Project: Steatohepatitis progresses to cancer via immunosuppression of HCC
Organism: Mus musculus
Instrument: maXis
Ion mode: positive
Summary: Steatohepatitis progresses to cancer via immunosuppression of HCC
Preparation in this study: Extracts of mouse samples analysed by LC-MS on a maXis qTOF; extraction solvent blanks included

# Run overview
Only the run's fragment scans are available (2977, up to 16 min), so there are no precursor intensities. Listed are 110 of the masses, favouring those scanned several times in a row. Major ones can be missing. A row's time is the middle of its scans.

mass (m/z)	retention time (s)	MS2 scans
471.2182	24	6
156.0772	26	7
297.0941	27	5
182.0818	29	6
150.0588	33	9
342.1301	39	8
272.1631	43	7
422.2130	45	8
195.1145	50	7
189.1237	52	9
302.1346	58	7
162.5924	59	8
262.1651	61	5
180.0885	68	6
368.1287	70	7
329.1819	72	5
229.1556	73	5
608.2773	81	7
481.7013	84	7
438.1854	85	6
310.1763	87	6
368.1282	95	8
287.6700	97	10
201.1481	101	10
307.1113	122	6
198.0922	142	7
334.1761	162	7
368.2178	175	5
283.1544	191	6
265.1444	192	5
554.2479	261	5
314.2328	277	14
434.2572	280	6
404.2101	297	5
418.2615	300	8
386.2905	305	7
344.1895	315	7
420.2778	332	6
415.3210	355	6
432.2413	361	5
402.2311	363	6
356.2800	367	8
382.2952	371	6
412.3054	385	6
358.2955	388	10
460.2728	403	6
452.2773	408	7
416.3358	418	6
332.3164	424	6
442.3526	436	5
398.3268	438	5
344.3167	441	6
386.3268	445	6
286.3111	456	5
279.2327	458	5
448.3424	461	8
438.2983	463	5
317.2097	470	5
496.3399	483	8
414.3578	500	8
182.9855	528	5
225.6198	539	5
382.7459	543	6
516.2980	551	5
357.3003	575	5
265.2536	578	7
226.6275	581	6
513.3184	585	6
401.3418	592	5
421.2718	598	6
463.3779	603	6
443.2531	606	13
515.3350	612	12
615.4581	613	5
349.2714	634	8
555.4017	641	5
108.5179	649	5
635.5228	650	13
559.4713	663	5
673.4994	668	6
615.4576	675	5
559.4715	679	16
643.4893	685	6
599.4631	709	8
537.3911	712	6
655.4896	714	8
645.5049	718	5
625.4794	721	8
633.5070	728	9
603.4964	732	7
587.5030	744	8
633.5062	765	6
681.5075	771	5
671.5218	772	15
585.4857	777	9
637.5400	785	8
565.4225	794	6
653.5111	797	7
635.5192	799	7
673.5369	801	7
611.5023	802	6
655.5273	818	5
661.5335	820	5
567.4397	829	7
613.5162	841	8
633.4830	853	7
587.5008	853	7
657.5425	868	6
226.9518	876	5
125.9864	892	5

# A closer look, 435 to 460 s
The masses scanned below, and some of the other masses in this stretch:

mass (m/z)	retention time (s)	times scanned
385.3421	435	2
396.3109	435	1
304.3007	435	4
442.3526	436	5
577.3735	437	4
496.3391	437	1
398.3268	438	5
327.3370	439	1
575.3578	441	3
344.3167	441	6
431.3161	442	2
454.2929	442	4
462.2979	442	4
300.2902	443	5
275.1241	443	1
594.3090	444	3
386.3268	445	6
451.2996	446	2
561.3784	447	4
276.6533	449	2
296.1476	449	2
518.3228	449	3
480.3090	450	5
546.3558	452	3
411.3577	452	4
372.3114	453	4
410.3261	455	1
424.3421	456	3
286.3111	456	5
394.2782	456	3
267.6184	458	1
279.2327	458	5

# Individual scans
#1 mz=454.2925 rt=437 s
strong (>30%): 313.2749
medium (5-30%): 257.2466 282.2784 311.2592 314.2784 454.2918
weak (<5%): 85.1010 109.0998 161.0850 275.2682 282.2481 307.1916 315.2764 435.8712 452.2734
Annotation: Lipid: LPE 16:0 (C21H44NO7P, [M+H]+).
Fragment ions: m/z 454.2918 C21H45NO7P+ (precursor) | m/z 313.2749 C19H37O3+ | m/z 311.2592 C19H35O3+ | m/z 282.2784 C18H36NO+ | m/z 257.2466 C16H33O2+

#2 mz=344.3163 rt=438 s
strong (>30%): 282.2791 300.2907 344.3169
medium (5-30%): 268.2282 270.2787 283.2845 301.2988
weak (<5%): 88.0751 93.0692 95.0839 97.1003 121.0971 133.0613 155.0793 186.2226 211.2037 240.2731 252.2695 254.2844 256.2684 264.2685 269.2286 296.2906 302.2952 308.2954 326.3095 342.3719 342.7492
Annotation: Likely formula C20H41NO3 ([M+H]+, ion C20H42NO3+).
Fragment ions: m/z 344.3169 C20H42NO3+ (precursor) | m/z 308.2954 C20H38NO+ (loss of 2 H2O) | m/z 300.2907 C18H38NO2+ (loss of C2H4O) | m/z 282.2791 C18H36NO+ (loss of C2H6O2) | m/z 270.2787 C17H36NO+ (loss of C3H6O2) | m/z 264.2685 C18H34N+ | m/z 254.2844 C17H36N+ (loss of C3H6O3) | m/z 252.2695 C17H34N+ (loss of C3H8O3) | m/z 186.2226 C12H28N+ | m/z 97.1003 C7H13+ | m/z 88.0751 C4H10NO+
Structure candidates for C20H41NO3 [M+H]+, most likely first: 4-(hydroxymethyl)-2-methyl-6-tetradecyl-1,3-oxazinan-5-ol, CCCCCCCCCCCCCCC1OC(C)NC(CO)C1O 10% | none of these 90%

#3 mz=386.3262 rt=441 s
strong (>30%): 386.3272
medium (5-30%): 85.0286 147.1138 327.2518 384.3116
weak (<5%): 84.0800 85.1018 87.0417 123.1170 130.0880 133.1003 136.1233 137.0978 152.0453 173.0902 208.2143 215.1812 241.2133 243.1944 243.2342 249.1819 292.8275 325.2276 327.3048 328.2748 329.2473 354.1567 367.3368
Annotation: Ion formula C22H44NO4+; adduct and structure open. Class: Fatty Acyls.
Fragment ions: m/z 386.3272 C22H44NO4+ (precursor) | m/z 327.2518 C19H35O4+ (loss of C3H9N) | m/z 243.1944 C14H27O3+ | m/z 133.1003 C10H13+ | m/z 123.1170 C9H15+ | m/z 85.1018 C6H13+ | m/z 85.0286 C4H5O2+ | m/z 84.0800 C5H10N+

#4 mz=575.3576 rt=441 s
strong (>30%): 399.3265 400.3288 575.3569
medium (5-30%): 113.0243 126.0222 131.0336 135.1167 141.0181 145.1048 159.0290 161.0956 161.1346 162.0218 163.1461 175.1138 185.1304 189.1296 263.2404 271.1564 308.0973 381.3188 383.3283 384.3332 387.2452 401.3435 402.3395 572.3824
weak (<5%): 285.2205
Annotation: Tentative composition C33H51O8+.
Fragment ions: m/z 575.3569 C33H51O8+ (precursor) | m/z 401.3435 C27H45O2+ | m/z 399.3265 C27H43O2+ | m/z 285.2205 C20H29O+ | m/z 161.0956 C11H13O+ | m/z 159.0290 C6H7O5+ | m/z 141.0181 C6H5O4+ | m/z 135.1167 C10H15+ | m/z 131.0336 C5H7O4+ | m/z 113.0243 C5H5O3+

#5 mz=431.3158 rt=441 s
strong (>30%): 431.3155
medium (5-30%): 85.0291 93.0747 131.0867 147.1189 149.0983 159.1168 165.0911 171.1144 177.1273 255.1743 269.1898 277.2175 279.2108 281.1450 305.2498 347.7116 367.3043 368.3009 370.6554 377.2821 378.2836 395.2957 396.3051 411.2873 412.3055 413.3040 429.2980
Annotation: Ion formula C27H43O4+; adduct and structure open.

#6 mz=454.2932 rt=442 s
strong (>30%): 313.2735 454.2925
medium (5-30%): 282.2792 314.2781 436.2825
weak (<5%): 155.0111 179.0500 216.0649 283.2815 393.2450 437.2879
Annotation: lysophosphatidylethanolamine; LPE 16:0; C21H44NO7P; [M+H]+.
Fragment ions: m/z 454.2925 C21H45NO7P+ (precursor) | m/z 436.2825 C21H43NO6P+ (loss of H2O) | m/z 313.2735 C19H37O3+ | m/z 282.2792 C18H36NO+

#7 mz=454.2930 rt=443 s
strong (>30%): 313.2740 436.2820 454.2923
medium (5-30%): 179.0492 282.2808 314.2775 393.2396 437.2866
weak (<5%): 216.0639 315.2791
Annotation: Lipid: LPE 16:0 (C21H44NO7P, [M+H]+).
Fragment ions: m/z 454.2923 C21H45NO7P+ (precursor) | m/z 436.2820 C21H43NO6P+ (loss of H2O) | m/z 393.2396 C19H38O6P+ (loss of C2H7NO) | m/z 313.2740 C19H37O3+ | m/z 282.2808 C18H36NO+

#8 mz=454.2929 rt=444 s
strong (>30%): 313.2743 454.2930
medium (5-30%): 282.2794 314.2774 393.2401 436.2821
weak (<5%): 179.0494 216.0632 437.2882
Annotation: Fragments are those of a lysophosphatidylethanolamine. Mass fits LPE 16:0, C21H44NO7P, as [M+H]+. The spectrum gives chain length, not branching or attachment site.
Fragment ions: m/z 436.2821 C21H43NO6P+ (loss of H2O) | m/z 393.2401 C19H38O6P+ (loss of C2H7NO) | m/z 313.2743 C19H37O3+ | m/z 282.2794 C18H36NO+ | m/z 216.0632 C5H15NO6P+

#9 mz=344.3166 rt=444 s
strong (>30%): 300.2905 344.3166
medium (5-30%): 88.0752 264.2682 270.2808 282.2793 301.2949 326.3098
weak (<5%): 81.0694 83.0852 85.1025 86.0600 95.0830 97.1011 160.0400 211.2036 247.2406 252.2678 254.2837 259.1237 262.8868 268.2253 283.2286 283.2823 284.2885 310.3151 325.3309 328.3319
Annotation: Likely formula C20H41NO3 ([M+H]+, ion C20H42NO3+).
Fragment ions: m/z 344.3166 C20H42NO3+ (precursor) | m/z 300.2905 C18H38NO2+ (loss of C2H4O) | m/z 282.2793 C18H36NO+ (loss of C2H6O2) | m/z 270.2808 C17H36NO+ (loss of C3H6O2) | m/z 264.2682 C18H34N+ | m/z 254.2837 C17H36N+ (loss of C3H6O3) | m/z 252.2678 C17H34N+ (loss of C3H8O3) | m/z 88.0752 C4H10NO+
Structure candidates for C20H41NO3 [M+H]+, most likely first: 4-(hydroxymethyl)-2-methyl-6-tetradecyl-1,3-oxazinan-5-ol, CCCCCCCCCCCCCCC1OC(C)NC(CO)C1O 10% | none of these 90%

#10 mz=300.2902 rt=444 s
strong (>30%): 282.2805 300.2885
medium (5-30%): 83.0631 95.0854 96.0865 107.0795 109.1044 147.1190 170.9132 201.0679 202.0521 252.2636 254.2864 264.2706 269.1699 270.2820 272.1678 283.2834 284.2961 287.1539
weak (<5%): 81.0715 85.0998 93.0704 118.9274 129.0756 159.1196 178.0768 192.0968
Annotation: Ion formula C18H38NO2+; adduct and structure open.
Fragment ions: m/z 300.2885 C18H38NO2+ (precursor) | m/z 282.2805 C18H36NO+ (loss of H2O) | m/z 264.2706 C18H34N+ (loss of 2 H2O) | m/z 95.0854 C7H11+ | m/z 93.0704 C7H9+

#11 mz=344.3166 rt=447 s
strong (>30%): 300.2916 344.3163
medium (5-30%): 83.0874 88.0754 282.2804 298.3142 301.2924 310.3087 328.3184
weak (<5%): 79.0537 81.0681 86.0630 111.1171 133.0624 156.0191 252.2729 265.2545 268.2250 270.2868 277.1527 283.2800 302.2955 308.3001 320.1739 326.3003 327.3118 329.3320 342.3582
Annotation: Ion formula C20H42NO3+; adduct and structure open.
Fragment ions: m/z 344.3163 C20H42NO3+ (precursor) | m/z 300.2916 C18H38NO2+ (loss of C2H4O) | m/z 282.2804 C18H36NO+ (loss of C2H6O2) | m/z 88.0754 C4H10NO+ | m/z 79.0537 C6H7+

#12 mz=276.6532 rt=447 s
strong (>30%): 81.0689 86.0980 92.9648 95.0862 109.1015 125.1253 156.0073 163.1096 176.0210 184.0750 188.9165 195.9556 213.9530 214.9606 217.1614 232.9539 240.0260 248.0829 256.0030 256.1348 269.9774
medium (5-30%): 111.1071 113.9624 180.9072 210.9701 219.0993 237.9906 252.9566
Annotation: No annotation.

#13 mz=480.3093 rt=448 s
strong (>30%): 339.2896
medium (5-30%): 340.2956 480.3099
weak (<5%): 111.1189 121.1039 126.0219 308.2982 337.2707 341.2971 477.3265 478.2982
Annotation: Fragments are those of a lysophosphatidylethanolamine. Mass fits LPE 18:1, C23H46NO7P, as [M+H]+.
Fragment ions: m/z 480.3099 C23H47NO7P+ (precursor) | m/z 339.2896 C21H39O3+

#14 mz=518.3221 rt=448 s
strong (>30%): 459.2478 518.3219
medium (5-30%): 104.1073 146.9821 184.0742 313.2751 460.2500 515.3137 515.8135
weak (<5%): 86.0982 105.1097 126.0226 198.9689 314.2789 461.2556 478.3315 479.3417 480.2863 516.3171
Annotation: Tentative: LPC 16:0 (C24H50NO7P, [M+Na]+).
Fragment ions: m/z 518.3219 C24H50NNaO7P+ (precursor) | m/z 459.2478 C21H41NaO7P+ (loss of C3H9N) | m/z 313.2751 C19H37O3+ | m/z 146.9821 C2H5NaO4P+ | m/z 104.1073 C5H14NO+

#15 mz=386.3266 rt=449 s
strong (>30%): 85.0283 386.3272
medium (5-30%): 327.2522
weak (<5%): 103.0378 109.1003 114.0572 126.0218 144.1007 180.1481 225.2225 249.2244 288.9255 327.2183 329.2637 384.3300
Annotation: Level 3: CAR 15:0 | C22H43NO4 | [M+H]+.
Fragment ions: m/z 386.3272 C22H44NO4+ (precursor) | m/z 327.2522 C19H35O4+ (loss of C3H9N) | m/z 225.2225 C15H29O+ | m/z 85.0283 C4H5O2+

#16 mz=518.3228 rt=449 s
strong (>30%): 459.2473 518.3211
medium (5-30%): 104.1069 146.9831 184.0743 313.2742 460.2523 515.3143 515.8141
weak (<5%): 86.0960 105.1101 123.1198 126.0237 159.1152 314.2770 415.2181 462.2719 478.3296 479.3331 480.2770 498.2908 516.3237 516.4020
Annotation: [M+Na]+ of C24H50NO7P. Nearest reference: LPC 16:0; the fit is partial. The spectrum gives chain length, not branching or attachment site.
Fragment ions: m/z 518.3211 C24H50NNaO7P+ (precursor) | m/z 459.2473 C21H41NaO7P+ (loss of C3H9N) | m/z 313.2742 C19H37O3+ | m/z 104.1069 C5H14NO+ | m/z 86.0960 C5H12N+

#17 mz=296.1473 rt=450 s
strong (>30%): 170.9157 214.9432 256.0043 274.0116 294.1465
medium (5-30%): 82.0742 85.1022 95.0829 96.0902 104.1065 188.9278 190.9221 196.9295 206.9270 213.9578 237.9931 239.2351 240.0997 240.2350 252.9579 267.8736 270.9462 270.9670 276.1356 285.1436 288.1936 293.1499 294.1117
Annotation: Fragments with one fitting formula: 104.1065 C5H14NO+, 85.1022 C6H13+. Possible markers: 104.1065 (choline).

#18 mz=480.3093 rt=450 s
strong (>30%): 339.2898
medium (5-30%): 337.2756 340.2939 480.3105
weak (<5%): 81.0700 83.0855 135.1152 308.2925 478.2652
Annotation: Level 3: LPE 18:1 | C23H46NO7P | [M+H]+.
Fragment ions: m/z 480.3105 C23H47NO7P+ (precursor) | m/z 339.2898 C21H39O3+ | m/z 337.2756 C21H37O3+

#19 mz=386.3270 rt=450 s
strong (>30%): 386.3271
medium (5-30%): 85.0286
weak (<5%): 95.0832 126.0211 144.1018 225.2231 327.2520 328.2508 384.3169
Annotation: Level 3: CAR 15:0 | C22H43NO4 | [M+H]+.
Fragment ions: m/z 386.3271 C22H44NO4+ (precursor) | m/z 327.2520 C19H35O4+ (loss of C3H9N) | m/z 225.2231 C15H29O+ | m/z 144.1018 C7H14NO2+ | m/z 85.0286 C4H5O2+

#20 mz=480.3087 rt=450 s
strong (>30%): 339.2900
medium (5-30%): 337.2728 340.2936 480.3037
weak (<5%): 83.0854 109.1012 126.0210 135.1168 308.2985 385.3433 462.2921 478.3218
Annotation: [M+H]+ of LPE 18:1, C23H46NO7P (rule-based lipid annotation). Double-bond position and branching are not determined.
Fragment ions: m/z 480.3037 C23H47NO7P+ (precursor) | m/z 339.2900 C21H39O3+ | m/z 337.2728 C21H37O3+

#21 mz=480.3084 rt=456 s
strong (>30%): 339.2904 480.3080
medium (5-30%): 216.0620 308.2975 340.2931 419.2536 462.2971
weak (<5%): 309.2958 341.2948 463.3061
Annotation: Fragments are those of a lysophosphatidylethanolamine. Mass fits LPE 18:1, C23H46NO7P, as [M+H]+. Double-bond position and branching are not determined.
Fragment ions: m/z 480.3080 C23H47NO7P+ (precursor) | m/z 462.2971 C23H45NO6P+ (loss of H2O) | m/z 419.2536 C21H40O6P+ (loss of C2H7NO) | m/z 339.2904 C21H39O3+ | m/z 216.0620 C5H15NO6P+

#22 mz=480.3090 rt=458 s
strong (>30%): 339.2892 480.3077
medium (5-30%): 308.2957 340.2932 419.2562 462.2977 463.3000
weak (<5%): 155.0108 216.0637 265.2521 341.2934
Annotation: Lipid: LPE 18:1 (C23H46NO7P, [M+H]+).
Fragment ions: m/z 480.3077 C23H47NO7P+ (precursor) | m/z 462.2977 C23H45NO6P+ (loss of H2O) | m/z 419.2562 C21H40O6P+ (loss of C2H7NO) | m/z 339.2892 C21H39O3+ | m/z 308.2957 C20H38NO+ | m/z 216.0637 C5H15NO6P+

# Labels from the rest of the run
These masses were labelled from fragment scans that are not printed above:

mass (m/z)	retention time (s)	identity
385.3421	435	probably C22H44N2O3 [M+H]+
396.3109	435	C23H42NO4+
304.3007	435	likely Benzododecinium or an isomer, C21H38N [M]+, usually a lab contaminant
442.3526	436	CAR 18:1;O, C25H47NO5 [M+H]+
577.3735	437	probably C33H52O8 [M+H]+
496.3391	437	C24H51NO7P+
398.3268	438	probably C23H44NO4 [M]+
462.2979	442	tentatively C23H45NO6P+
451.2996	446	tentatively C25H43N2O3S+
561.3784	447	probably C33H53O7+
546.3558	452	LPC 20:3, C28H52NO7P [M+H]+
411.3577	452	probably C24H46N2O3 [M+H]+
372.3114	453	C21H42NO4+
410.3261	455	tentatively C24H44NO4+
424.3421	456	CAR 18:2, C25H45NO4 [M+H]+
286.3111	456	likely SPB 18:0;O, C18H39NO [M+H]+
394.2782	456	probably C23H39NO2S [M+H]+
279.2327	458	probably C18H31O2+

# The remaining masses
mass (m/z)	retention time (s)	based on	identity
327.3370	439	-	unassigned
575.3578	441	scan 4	tentatively C33H51O8+
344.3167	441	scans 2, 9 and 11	probably C20H41NO3 [M+H]+
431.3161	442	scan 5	probably C27H43O4+
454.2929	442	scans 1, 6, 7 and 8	LPE 16:0, C21H44NO7P [M+H]+
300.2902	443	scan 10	C18H38NO2+
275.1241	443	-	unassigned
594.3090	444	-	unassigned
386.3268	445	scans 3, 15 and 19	CAR 15:0, C22H43NO4 [M+H]+
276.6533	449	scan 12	unassigned
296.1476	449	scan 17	unassigned
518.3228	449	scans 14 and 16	tentatively LPC 16:0 or an isomer, C24H50NO7P [M+Na]+
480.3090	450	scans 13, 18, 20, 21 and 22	LPE 18:1, C23H46NO7P [M+H]+
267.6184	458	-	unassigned